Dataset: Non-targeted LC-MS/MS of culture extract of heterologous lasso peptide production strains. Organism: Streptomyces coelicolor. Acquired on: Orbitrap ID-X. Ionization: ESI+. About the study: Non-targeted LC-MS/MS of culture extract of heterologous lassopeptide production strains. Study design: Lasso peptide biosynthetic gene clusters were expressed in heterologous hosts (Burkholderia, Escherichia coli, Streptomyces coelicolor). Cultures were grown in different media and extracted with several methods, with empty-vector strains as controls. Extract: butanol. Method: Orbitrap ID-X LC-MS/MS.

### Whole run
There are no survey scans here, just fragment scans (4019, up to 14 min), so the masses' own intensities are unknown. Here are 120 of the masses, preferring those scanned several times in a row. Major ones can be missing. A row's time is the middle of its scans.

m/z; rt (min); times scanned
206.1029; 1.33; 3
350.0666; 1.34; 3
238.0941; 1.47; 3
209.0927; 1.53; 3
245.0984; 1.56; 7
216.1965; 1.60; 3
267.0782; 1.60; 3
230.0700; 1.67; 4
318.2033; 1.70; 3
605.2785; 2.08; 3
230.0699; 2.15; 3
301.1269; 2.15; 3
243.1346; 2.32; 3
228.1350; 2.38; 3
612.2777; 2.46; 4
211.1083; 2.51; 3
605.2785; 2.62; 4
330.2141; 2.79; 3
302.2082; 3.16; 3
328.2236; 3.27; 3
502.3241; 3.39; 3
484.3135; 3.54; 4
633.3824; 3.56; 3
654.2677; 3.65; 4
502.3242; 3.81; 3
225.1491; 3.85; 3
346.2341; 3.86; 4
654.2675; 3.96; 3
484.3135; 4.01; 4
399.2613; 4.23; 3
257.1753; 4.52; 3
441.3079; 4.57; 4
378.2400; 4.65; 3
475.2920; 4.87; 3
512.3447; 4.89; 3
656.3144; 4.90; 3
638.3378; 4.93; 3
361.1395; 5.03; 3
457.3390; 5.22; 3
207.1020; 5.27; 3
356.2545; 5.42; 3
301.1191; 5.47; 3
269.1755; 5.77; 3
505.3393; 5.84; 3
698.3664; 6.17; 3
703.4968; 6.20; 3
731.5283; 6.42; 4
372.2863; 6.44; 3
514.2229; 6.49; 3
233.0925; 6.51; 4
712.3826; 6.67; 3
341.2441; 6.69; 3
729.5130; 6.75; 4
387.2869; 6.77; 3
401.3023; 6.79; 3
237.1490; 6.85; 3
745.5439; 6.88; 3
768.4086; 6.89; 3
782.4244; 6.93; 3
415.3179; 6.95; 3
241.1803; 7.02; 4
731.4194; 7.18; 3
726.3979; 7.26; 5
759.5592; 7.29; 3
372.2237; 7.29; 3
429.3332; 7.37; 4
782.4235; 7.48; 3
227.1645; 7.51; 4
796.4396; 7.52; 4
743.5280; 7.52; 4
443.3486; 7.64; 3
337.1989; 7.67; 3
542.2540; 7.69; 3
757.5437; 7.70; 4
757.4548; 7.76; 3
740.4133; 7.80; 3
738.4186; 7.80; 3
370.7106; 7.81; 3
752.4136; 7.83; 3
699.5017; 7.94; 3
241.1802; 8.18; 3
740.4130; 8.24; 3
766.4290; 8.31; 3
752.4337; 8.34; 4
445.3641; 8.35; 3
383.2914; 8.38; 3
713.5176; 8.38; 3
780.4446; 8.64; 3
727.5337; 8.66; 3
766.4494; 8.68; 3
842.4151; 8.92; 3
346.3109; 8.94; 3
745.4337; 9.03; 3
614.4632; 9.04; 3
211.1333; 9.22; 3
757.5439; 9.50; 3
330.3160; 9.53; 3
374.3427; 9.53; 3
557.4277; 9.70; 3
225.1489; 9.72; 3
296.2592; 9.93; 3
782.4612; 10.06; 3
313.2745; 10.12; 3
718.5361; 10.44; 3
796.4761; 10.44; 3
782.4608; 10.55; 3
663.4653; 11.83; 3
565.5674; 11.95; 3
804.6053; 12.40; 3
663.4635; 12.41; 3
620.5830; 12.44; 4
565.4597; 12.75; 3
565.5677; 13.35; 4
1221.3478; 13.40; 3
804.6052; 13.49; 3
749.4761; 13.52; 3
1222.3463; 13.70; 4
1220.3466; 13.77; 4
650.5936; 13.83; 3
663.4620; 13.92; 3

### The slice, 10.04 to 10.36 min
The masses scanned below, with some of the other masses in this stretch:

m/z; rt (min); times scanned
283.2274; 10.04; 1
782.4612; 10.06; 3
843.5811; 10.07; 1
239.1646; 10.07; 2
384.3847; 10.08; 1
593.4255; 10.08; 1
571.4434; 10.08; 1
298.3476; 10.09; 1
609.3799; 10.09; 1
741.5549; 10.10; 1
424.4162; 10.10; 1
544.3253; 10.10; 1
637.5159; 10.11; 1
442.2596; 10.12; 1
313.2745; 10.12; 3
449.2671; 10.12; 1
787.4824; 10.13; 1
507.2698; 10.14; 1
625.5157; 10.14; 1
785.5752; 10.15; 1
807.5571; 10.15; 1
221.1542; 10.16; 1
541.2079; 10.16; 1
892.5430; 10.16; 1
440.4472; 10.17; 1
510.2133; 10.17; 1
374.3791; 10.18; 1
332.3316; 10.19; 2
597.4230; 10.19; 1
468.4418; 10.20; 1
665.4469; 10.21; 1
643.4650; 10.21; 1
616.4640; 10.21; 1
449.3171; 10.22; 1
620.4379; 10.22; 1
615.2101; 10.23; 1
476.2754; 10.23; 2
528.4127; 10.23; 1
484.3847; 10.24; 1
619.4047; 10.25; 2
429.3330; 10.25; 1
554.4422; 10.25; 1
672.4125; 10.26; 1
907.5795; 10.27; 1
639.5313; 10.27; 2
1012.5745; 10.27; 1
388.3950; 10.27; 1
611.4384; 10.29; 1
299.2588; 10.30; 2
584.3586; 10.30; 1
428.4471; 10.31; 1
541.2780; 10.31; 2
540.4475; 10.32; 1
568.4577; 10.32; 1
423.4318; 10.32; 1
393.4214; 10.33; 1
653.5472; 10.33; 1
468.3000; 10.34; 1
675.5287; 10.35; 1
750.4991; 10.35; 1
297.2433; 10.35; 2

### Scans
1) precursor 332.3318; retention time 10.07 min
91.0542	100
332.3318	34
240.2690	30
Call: [M]+ of C23H42N: Benzyl-dimethyl-tetradecylammonium, CCCCCCCCCCCCCC[N+](C)(C)Cc1ccccc1, or an isomer much like it.
Peak formulas, by exact mass: m/z 91.0542 C7H7+; m/z 240.2690 C16H34N+ loss of C7H8; m/z 332.3318 C23H42N+ precursor

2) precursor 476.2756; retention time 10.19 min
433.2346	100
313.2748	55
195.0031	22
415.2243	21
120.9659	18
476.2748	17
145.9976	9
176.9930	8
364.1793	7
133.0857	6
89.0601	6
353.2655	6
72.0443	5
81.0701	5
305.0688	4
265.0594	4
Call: [M+Na]+ of LPE 16:0, C21H44NO7P; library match, given at the level the spectrum supports. (lysophosphatidylethanolamine).
Peak formulas, by exact mass: m/z 145.9976 C2H6NNaO3P+; m/z 176.9930 C3H7NaO5P+; m/z 195.0031 C3H9NaO6P+; m/z 313.2748 C19H37O3+; m/z 353.2655 C19H38NaO4+; m/z 433.2346 C19H39NaO7P+ loss of C2H5N; m/z 476.2748 C21H44NNaO7P+ precursor

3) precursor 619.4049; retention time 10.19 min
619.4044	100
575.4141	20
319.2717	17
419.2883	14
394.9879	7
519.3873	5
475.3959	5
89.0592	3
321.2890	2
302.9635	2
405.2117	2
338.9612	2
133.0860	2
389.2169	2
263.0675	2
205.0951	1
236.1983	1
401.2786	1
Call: Mass differences fit CO2 to 575.4141. Fragments with one fitting formula: 133.0860 C6H13O3+, 89.0592 C4H9O2+. Possible markers: 89.0592 (polyethylene glycol unit).

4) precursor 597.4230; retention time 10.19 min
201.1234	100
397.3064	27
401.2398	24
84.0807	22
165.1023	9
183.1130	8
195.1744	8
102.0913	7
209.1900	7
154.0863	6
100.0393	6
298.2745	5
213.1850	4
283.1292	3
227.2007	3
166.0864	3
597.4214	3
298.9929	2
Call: Tentative composition C31H57N4O7+.
Peak formulas, by exact mass: m/z 84.0807 C5H10N+; m/z 100.0393 C4H6NO2+; m/z 102.0913 C5H12NO+; m/z 154.0863 C8H12NO2+; m/z 165.1023 C9H13N2O+; m/z 183.1130 C9H15N2O2+; m/z 195.1744 C13H23O+; m/z 201.1234 C9H17N2O3+; m/z 209.1900 C14H25O+; m/z 298.2745 C18H36NO2+; m/z 397.3064 C22H41N2O4+; m/z 401.2398 C18H33N4O6+; m/z 597.4214 C31H57N4O7+ precursor

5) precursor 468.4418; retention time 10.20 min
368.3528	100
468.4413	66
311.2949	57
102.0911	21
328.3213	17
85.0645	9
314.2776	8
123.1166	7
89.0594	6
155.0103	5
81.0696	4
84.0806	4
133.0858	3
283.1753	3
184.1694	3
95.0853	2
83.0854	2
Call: Tentatively CCCCCCCCCCCCCCCCCC(=O)OCCN1C(C)(C)CC(O)CC1(C)C or a related isomer (C29H57NO3, [M+H]+). Class: Fatty Acyls.
Peak formulas, by exact mass: m/z 85.0645 C5H9O+; m/z 102.0911 C5H12NO+; m/z 123.1166 C9H15+; m/z 311.2949 C20H39O2+; m/z 328.3213 C20H42NO2+; m/z 368.3528 C23H46NO2+; m/z 468.4413 C29H58NO3+ precursor

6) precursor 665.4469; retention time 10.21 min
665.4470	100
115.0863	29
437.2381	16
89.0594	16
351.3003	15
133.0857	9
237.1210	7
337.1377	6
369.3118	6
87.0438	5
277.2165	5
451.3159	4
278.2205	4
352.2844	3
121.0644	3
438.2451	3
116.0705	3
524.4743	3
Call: Tentative composition C32H66NaO12+. Another ion of the same compound would help confirm this.

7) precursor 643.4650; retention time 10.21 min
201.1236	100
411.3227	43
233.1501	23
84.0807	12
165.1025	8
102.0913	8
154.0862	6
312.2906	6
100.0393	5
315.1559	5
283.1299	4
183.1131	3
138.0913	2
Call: Formula candidates: C33H63N4O8+, score 0.17. Fragments with one fitting formula: 165.1025 C9H13N2O+, 154.0862 C8H12NO2+, 102.0913 C5H12NO+, 100.0393 C4H6NO2+, 84.0807 C5H10N+.

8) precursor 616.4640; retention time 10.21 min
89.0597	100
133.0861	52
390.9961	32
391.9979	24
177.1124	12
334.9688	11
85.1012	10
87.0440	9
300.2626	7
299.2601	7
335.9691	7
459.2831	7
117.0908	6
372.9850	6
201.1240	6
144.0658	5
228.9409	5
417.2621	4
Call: Ion C30H66NO11+, likely [M+NH4]+ of C30H62O11; structure open.
Candidates for C30H62O11 [M+NH4]+, with the chance of each: CCCCCCCCCCOCCOCCOCCOCCOCCOCCOCCOCCOCCOCCO (20%); none of these (80%)
Peak formulas, by exact mass: m/z 85.1012 C6H13+; m/z 87.0440 C4H7O2+; m/z 89.0597 C4H9O2+; m/z 117.0908 C6H13O2+; m/z 133.0861 C6H13O3+; m/z 177.1124 C8H17O4+

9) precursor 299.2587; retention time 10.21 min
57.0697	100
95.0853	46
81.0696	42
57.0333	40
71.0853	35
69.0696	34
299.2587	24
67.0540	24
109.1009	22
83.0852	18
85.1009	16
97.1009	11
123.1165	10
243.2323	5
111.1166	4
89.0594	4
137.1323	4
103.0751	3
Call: Ion formula C18H35O3+; adduct and structure open. Class: Glycerolipids.
Peak formulas, by exact mass: m/z 57.0333 C3H5O+; m/z 57.0697 C4H9+; m/z 67.0540 C5H7+; m/z 69.0696 C5H9+; m/z 71.0853 C5H11+; m/z 81.0696 C6H9+; m/z 83.0852 C6H11+; m/z 85.1009 C6H13+; m/z 95.0853 C7H11+; m/z 97.1009 C7H13+; m/z 109.1009 C8H13+; m/z 111.1166 C8H15+; m/z 123.1165 C9H15+; m/z 137.1323 C10H17+; m/z 243.2323 C15H31O2+ loss of C3H4O; m/z 299.2587 C18H35O3+ precursor

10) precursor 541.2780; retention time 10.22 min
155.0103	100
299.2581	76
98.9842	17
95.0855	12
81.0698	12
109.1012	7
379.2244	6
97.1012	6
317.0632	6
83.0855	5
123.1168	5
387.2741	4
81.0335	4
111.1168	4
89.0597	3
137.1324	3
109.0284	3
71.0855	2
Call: A weak lead: LPI 15:0, C24H47O12P, [M+H-H2O]+.
Peak formulas, by exact mass: m/z 81.0698 C6H9+; m/z 83.0855 C6H11+; m/z 95.0855 C7H11+; m/z 97.1012 C7H13+; m/z 98.9842 H4O4P+; m/z 109.1012 C8H13+; m/z 123.1168 C9H15+; m/z 155.0103 C3H8O5P+; m/z 299.2581 C18H35O3+; m/z 317.0632 C9H18O10P+; m/z 379.2244 C18H36O6P+; m/z 387.2741 C21H39O6+

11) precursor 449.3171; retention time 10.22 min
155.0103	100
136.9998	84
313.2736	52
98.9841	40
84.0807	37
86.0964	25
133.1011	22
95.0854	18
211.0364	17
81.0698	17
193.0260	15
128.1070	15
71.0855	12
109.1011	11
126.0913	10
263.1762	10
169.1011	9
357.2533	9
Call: Fragments with one fitting formula: 169.1011 C13H13+, 133.1011 C10H13+, 128.1070 C7H14NO+, 126.0913 C7H12NO+, 109.1011 C8H13+, 95.0854 C7H11+, 86.0964 C5H12N+, 84.0807 C5H10N+, 81.0698 C6H9+, 71.0855 C5H11+. Possible markers: 86.0964 (leucine or isoleucine immonium), 84.0807 (lysine or pipecolate immonium).

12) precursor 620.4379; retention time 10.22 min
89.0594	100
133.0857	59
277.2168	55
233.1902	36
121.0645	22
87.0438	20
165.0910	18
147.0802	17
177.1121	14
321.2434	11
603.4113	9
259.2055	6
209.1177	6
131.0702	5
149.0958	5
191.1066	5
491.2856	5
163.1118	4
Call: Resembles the [M+NH4]+ spectrum of Nonoxynol-9 (CCCCCCCCCc1ccc(OCCOCCOCCOCCOCCOCCOCCOCCOCCO)cc1, m/z 634.4525); the precursor differs by -CH2. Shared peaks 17, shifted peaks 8. That gives C32H58O10 ([M+NH4]+). Likely change: one CH2 fewer (demethylated form or lower homolog). The scaffold is a hypothesis.
Peak formulas, by exact mass: m/z 87.0438 C4H7O2+; m/z 89.0594 C4H9O2+; m/z 121.0645 C8H9O+; m/z 131.0702 C6H11O3+; m/z 133.0857 C6H13O3+; m/z 147.0802 C10H11O+; m/z 149.0958 C10H13O+; m/z 163.1118 C11H15O+; m/z 165.0910 C10H13O2+; m/z 177.1121 C8H17O4+; m/z 191.1066 C12H15O2+; m/z 209.1177 C12H17O3+; m/z 233.1902 C16H25O+; m/z 259.2055 C18H27O+; m/z 277.2168 C18H29O2+; m/z 321.2434 C20H33O3+; m/z 491.2856 C24H43O10+; m/z 603.4113 C32H59O10+ loss of NH3

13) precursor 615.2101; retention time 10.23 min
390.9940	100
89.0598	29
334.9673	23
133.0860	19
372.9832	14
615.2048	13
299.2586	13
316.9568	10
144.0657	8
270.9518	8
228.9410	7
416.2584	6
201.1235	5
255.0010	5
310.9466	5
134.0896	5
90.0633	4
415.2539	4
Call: Fragments with one fitting formula: 144.0657 C6H10NO3+, 133.0860 C6H13O3+, 89.0598 C4H9O2+. Possible markers: 133.0860 (polyethylene glycol unit), 89.0598 (polyethylene glycol unit).

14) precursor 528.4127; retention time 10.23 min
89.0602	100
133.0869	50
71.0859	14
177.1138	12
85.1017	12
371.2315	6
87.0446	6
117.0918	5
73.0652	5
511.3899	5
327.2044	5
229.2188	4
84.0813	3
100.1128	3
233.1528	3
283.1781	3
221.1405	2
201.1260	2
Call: Tentatively CCCCCCCCCCOCCOCCOCCOCCOCCOCCOCCOCCO or a related isomer (C26H54O9, [M+NH4]+). Class: Organooxygen compounds.
Peak formulas, by exact mass: m/z 71.0859 C5H11+; m/z 73.0652 C4H9O+; m/z 85.1017 C6H13+; m/z 87.0446 C4H7O2+; m/z 89.0602 C4H9O2+; m/z 117.0918 C6H13O2+; m/z 133.0869 C6H13O3+

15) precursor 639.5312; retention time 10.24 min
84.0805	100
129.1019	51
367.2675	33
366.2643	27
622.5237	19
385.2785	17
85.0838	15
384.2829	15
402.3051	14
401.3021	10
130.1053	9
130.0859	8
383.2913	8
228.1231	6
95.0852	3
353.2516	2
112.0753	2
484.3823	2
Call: Ion C37H71N2O6+, likely [M+H]+ of C37H70N2O6; structure open. Class: Carboxylic acids and derivatives.
Peak formulas, by exact mass: m/z 84.0805 C5H10N+; m/z 129.1019 C6H13N2O+; m/z 130.0859 C6H12NO2+; m/z 228.1231 C11H18NO4+; m/z 366.2643 C21H36NO4+; m/z 383.2913 C21H39N2O4+; m/z 401.3021 C21H41N2O5+

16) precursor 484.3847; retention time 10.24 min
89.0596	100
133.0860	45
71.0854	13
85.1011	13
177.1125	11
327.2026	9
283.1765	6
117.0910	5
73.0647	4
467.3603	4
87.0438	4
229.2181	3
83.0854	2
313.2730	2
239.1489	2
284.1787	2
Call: Tentatively CCCCCCCCCCOCCOCCOCCOCCOCCOCCOCCO or a related isomer (C24H50O8, [M+NH4]+). Class: Organooxygen compounds.
Peak formulas, by exact mass: m/z 71.0854 C5H11+; m/z 73.0647 C4H9O+; m/z 85.1011 C6H13+; m/z 89.0596 C4H9O2+; m/z 117.0910 C6H13O2+; m/z 133.0860 C6H13O3+; m/z 177.1125 C8H17O4+; m/z 327.2026 C14H31O8+

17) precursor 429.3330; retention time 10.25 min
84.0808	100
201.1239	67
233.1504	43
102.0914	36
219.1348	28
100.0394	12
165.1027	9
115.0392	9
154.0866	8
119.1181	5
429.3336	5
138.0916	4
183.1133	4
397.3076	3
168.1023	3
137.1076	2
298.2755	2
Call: Ion C23H45N2O5+, likely [M+H]+ of C23H44N2O5; structure open. A better scan would help confirm this.
Candidates for C23H44N2O5 [M+H]+, with the chance of each: CCCCCCCCCCCCCC(O)CC(=O)NC(CCCNC(C)=O)C(=O)O (in silico) (7%); CCCCCCCCCCCCCC(O)CC(=O)NCCCC(NC(C)=O)C(=O)O (in silico) (3%); none of these (90%)
Peak formulas, by exact mass: m/z 84.0808 C5H10N+; m/z 100.0394 C4H6NO2+; m/z 102.0914 C5H12NO+; m/z 115.0392 C5H7O3+; m/z 119.1181 C5H15N2O+; m/z 154.0866 C8H12NO2+; m/z 165.1027 C9H13N2O+; m/z 201.1239 C9H17N2O3+; m/z 219.1348 C9H19N2O4+; m/z 233.1504 C10H21N2O4+; m/z 429.3336 C23H45N2O5+ precursor

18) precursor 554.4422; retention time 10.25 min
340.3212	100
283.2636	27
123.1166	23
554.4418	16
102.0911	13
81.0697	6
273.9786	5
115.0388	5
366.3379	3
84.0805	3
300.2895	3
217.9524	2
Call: Ion formula C32H60NO6+; adduct and structure open. Class: Fatty Acyls.
Peak formulas, by exact mass: m/z 81.0697 C6H9+; m/z 102.0911 C5H12NO+; m/z 115.0388 C5H7O3+; m/z 123.1166 C9H15+; m/z 283.2636 C18H35O2+; m/z 340.3212 C21H42NO2+; m/z 554.4418 C32H60NO6+ precursor

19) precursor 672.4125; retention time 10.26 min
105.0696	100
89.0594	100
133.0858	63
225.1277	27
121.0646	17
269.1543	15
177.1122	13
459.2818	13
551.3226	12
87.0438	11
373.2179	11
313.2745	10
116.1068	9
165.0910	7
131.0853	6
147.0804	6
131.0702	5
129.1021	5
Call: Tentative composition C38H58NO9+. A better scan would help confirm this.
Candidates for C38H54O9 [M+NH4]+, with the chance of each: CC(OCCOCCOCCOCCOCCOCCOCCOCCOc1ccc(C(C)c2ccccc2)cc1)c1ccccc1 (in silico) (10%); none of these (90%)
Peak formulas, by exact mass: m/z 87.0438 C4H7O2+; m/z 105.0696 C8H9+; m/z 121.0646 C8H9O+; m/z 131.0702 C6H11O3+; m/z 131.0853 C10H11+; m/z 147.0804 C10H11O+; m/z 165.0910 C10H13O2+; m/z 225.1277 C16H17O+; m/z 269.1543 C18H21O2+; m/z 313.2745 C19H37O3+; m/z 459.2818 C23H41NO8+•; m/z 551.3226 C30H47O9+

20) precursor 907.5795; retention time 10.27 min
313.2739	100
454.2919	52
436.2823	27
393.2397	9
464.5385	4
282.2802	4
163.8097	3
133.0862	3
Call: Comes out with scan 2, and the two masses fit one molecule, C21H44NO7P, as [M+Na]+ there and [2M+H]+ here. That would make the ion C42H89N2O14P2+.
Peak formulas, by exact mass: m/z 313.2739 C19H37O3+; m/z 436.2823 C21H43NO6P+; m/z 454.2919 C21H45NO7P+

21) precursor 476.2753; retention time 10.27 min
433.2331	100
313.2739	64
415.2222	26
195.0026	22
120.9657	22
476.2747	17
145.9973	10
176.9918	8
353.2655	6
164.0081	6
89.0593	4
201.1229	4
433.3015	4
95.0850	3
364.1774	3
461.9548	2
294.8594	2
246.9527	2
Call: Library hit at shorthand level: LPE 16:0 | C21H44NO7P | [M+Na]+. The spectrum gives chain length, not branching or attachment site.
Peak formulas, by exact mass: m/z 145.9973 C2H6NNaO3P+; m/z 164.0081 C2H8NNaO4P+; m/z 176.9918 C3H7NaO5P+; m/z 195.0026 C3H9NaO6P+; m/z 313.2739 C19H37O3+; m/z 353.2655 C19H38NaO4+; m/z 415.2222 C19H37NaO6P+ loss of C2H7NO; m/z 433.2331 C19H39NaO7P+ loss of C2H5N; m/z 476.2747 C21H44NNaO7P+ precursor

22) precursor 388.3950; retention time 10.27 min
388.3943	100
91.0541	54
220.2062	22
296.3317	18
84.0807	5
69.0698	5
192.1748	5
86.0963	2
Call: Ion formula C27H50N+; adduct and structure open. Class: Benzene and substituted derivatives.
Peak formulas, by exact mass: m/z 69.0698 C5H9+; m/z 84.0807 C5H10N+; m/z 91.0541 C7H7+; m/z 192.1748 C13H22N+; m/z 220.2062 C15H26N+; m/z 296.3317 C20H42N+ loss of C7H8; m/z 388.3943 C27H50N+ precursor

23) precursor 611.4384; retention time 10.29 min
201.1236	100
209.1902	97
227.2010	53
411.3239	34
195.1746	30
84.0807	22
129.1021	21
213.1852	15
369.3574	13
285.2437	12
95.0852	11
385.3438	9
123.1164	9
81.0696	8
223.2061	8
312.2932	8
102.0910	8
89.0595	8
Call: Fragments with one fitting formula: 129.1021 C6H13N2O+, 123.1164 C9H15+, 95.0852 C7H11+, 89.0595 C4H9O2+, 84.0807 C5H10N+, 81.0696 C6H9+. Possible markers: 84.0807 (lysine or pipecolate immonium).

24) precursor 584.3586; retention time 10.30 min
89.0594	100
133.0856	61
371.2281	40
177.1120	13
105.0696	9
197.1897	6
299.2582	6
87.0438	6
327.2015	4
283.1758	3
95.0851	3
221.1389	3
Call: Fragments with one fitting formula: 105.0696 C8H9+, 89.0594 C4H9O2+, 87.0438 C4H7O2+. Possible markers: 89.0594 (polyethylene glycol unit).

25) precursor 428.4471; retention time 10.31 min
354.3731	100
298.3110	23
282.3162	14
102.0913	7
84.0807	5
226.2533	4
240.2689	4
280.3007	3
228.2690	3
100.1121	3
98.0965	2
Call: Ion C27H58NO2+, likely [M+H]+ of C27H57NO2; structure open.
Peak formulas, by exact mass: m/z 84.0807 C5H10N+; m/z 102.0913 C5H12NO+; m/z 226.2533 C15H32N+; m/z 282.3162 C19H40N+; m/z 298.3110 C19H40NO+; m/z 354.3731 C23H48NO+ loss of C4H10O

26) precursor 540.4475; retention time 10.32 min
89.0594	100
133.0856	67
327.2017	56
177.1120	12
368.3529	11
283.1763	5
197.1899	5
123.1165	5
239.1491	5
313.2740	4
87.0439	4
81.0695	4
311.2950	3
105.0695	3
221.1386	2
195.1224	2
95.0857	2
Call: Tentatively CCCCCCCCCCCCCCOCCOCCOCCOCCOCCOCCOCCO or a related isomer (C28H58O8, [M+NH4]+). Class: Organooxygen compounds.
Peak formulas, by exact mass: m/z 123.1165 C9H15+; m/z 197.1899 C13H25O+; m/z 239.1491 C10H23O6+; m/z 283.1763 C12H27O7+; m/z 327.2017 C14H31O8+

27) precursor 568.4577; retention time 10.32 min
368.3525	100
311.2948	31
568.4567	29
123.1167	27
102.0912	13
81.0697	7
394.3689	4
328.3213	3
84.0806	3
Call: Ion formula C33H62NO6+; adduct and structure open. Class: Fatty Acyls.
Peak formulas, by exact mass: m/z 81.0697 C6H9+; m/z 102.0912 C5H12NO+; m/z 123.1167 C9H15+; m/z 311.2948 C20H39O2+; m/z 368.3525 C23H46NO2+; m/z 394.3689 C25H48NO2+; m/z 568.4567 C33H62NO6+ precursor

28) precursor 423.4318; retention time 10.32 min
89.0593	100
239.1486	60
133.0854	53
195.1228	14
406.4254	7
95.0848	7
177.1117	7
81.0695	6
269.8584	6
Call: Fragments with one fitting formula: 89.0593 C4H9O2+, 81.0695 C6H9+. Possible markers: 89.0593 (polyethylene glycol unit).

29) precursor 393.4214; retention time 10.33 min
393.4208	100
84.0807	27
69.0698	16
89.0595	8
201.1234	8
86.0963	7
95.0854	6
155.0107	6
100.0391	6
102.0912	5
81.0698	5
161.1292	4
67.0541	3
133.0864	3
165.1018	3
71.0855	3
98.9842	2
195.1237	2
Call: Fragments with one fitting formula: 133.0864 C6H13O3+, 102.0912 C5H12NO+, 100.0391 C4H6NO2+, 95.0854 C7H11+, 89.0595 C4H9O2+, 86.0963 C5H12N+, 84.0807 C5H10N+, 81.0698 C6H9+, 71.0855 C5H11+, 69.0698 C5H9+, 67.0541 C5H7+. Possible markers: 89.0595 (polyethylene glycol unit), 86.0963 (leucine or isoleucine immonium), 84.0807 (lysine or pipecolate immonium).

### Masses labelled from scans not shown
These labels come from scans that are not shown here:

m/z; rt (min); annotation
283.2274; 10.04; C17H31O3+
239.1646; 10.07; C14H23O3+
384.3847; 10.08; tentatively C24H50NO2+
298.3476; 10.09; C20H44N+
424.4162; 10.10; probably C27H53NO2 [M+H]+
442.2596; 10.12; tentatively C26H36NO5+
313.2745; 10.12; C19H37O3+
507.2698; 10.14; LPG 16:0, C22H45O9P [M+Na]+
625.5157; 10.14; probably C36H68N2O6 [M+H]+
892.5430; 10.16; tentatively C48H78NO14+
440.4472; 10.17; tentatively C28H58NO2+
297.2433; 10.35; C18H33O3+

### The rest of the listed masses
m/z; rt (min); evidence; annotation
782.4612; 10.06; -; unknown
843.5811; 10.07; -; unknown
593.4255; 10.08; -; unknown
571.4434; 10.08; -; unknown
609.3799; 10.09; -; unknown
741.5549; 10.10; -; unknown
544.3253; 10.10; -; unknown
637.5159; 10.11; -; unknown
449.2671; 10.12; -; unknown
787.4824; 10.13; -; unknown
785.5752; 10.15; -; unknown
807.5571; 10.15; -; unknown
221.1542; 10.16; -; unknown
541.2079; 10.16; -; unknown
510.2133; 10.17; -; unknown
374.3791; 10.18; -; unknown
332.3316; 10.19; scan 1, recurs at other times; Benzyl-dimethyl-tetradecylammonium or an isomer, C23H42N [M]+, usually a lab contaminant (perhaps background, or a peak's tail)
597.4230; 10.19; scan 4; tentatively C31H57N4O7+
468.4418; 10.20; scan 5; tentatively CCCCCCCCCCCCCCCCCC(=O)OCCN1C(C)(C)CC(O)CC1(C)C or an isomer, C29H57NO3 [M+H]+, usually a lab contaminant
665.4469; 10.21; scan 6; tentatively C32H66NaO12+
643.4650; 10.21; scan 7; unknown
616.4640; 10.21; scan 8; probably C30H62O11 [M+NH4]+
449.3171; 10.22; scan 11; unknown
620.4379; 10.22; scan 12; probably C32H58O10 [M+NH4]+
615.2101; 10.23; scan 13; unknown
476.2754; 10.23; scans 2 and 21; putatively LPE 16:0, C21H44NO7P [M+Na]+
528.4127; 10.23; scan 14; tentatively CCCCCCCCCCOCCOCCOCCOCCOCCOCCOCCOCCO or an isomer, C26H54O9 [M+NH4]+, usually a lab contaminant
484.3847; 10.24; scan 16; tentatively CCCCCCCCCCOCCOCCOCCOCCOCCOCCOCCO or an isomer, C24H50O8 [M+NH4]+, usually a lab contaminant
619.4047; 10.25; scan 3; unknown
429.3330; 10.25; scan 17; probably C23H44N2O5 [M+H]+
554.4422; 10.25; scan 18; C32H60NO6+
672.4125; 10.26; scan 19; tentatively C38H58NO9+
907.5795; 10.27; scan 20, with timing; probably [2M+H]+ of the molecule that gives 476.2754 (putatively LPE 16:0)
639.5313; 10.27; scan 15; probably C37H70N2O6 [M+H]+
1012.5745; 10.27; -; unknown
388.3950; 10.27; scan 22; C27H50N+
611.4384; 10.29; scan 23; unknown
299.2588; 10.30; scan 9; C18H35O3+
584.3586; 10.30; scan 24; unknown
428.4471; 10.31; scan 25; probably C27H57NO2 [M+H]+
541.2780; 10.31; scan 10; tentatively LPI 15:0, C24H47O12P [M+H-H2O]+
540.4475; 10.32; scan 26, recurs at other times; tentatively CCCCCCCCCCCCCCOCCOCCOCCOCCOCCOCCOCCO or an isomer, C28H58O8 [M+NH4]+, usually a lab contaminant (perhaps background, or a peak's tail)
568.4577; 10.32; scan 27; C33H62NO6+
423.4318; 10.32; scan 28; unknown
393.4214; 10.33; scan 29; unknown
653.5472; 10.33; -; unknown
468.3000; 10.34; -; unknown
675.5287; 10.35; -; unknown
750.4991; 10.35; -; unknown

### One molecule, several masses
- At 10.23 min, 2 masses probably come from one molecule, putatively LPE 16:0 (C21H44NO7P): 476.2754 [M+Na]+ and 907.5795 [2M+H]+.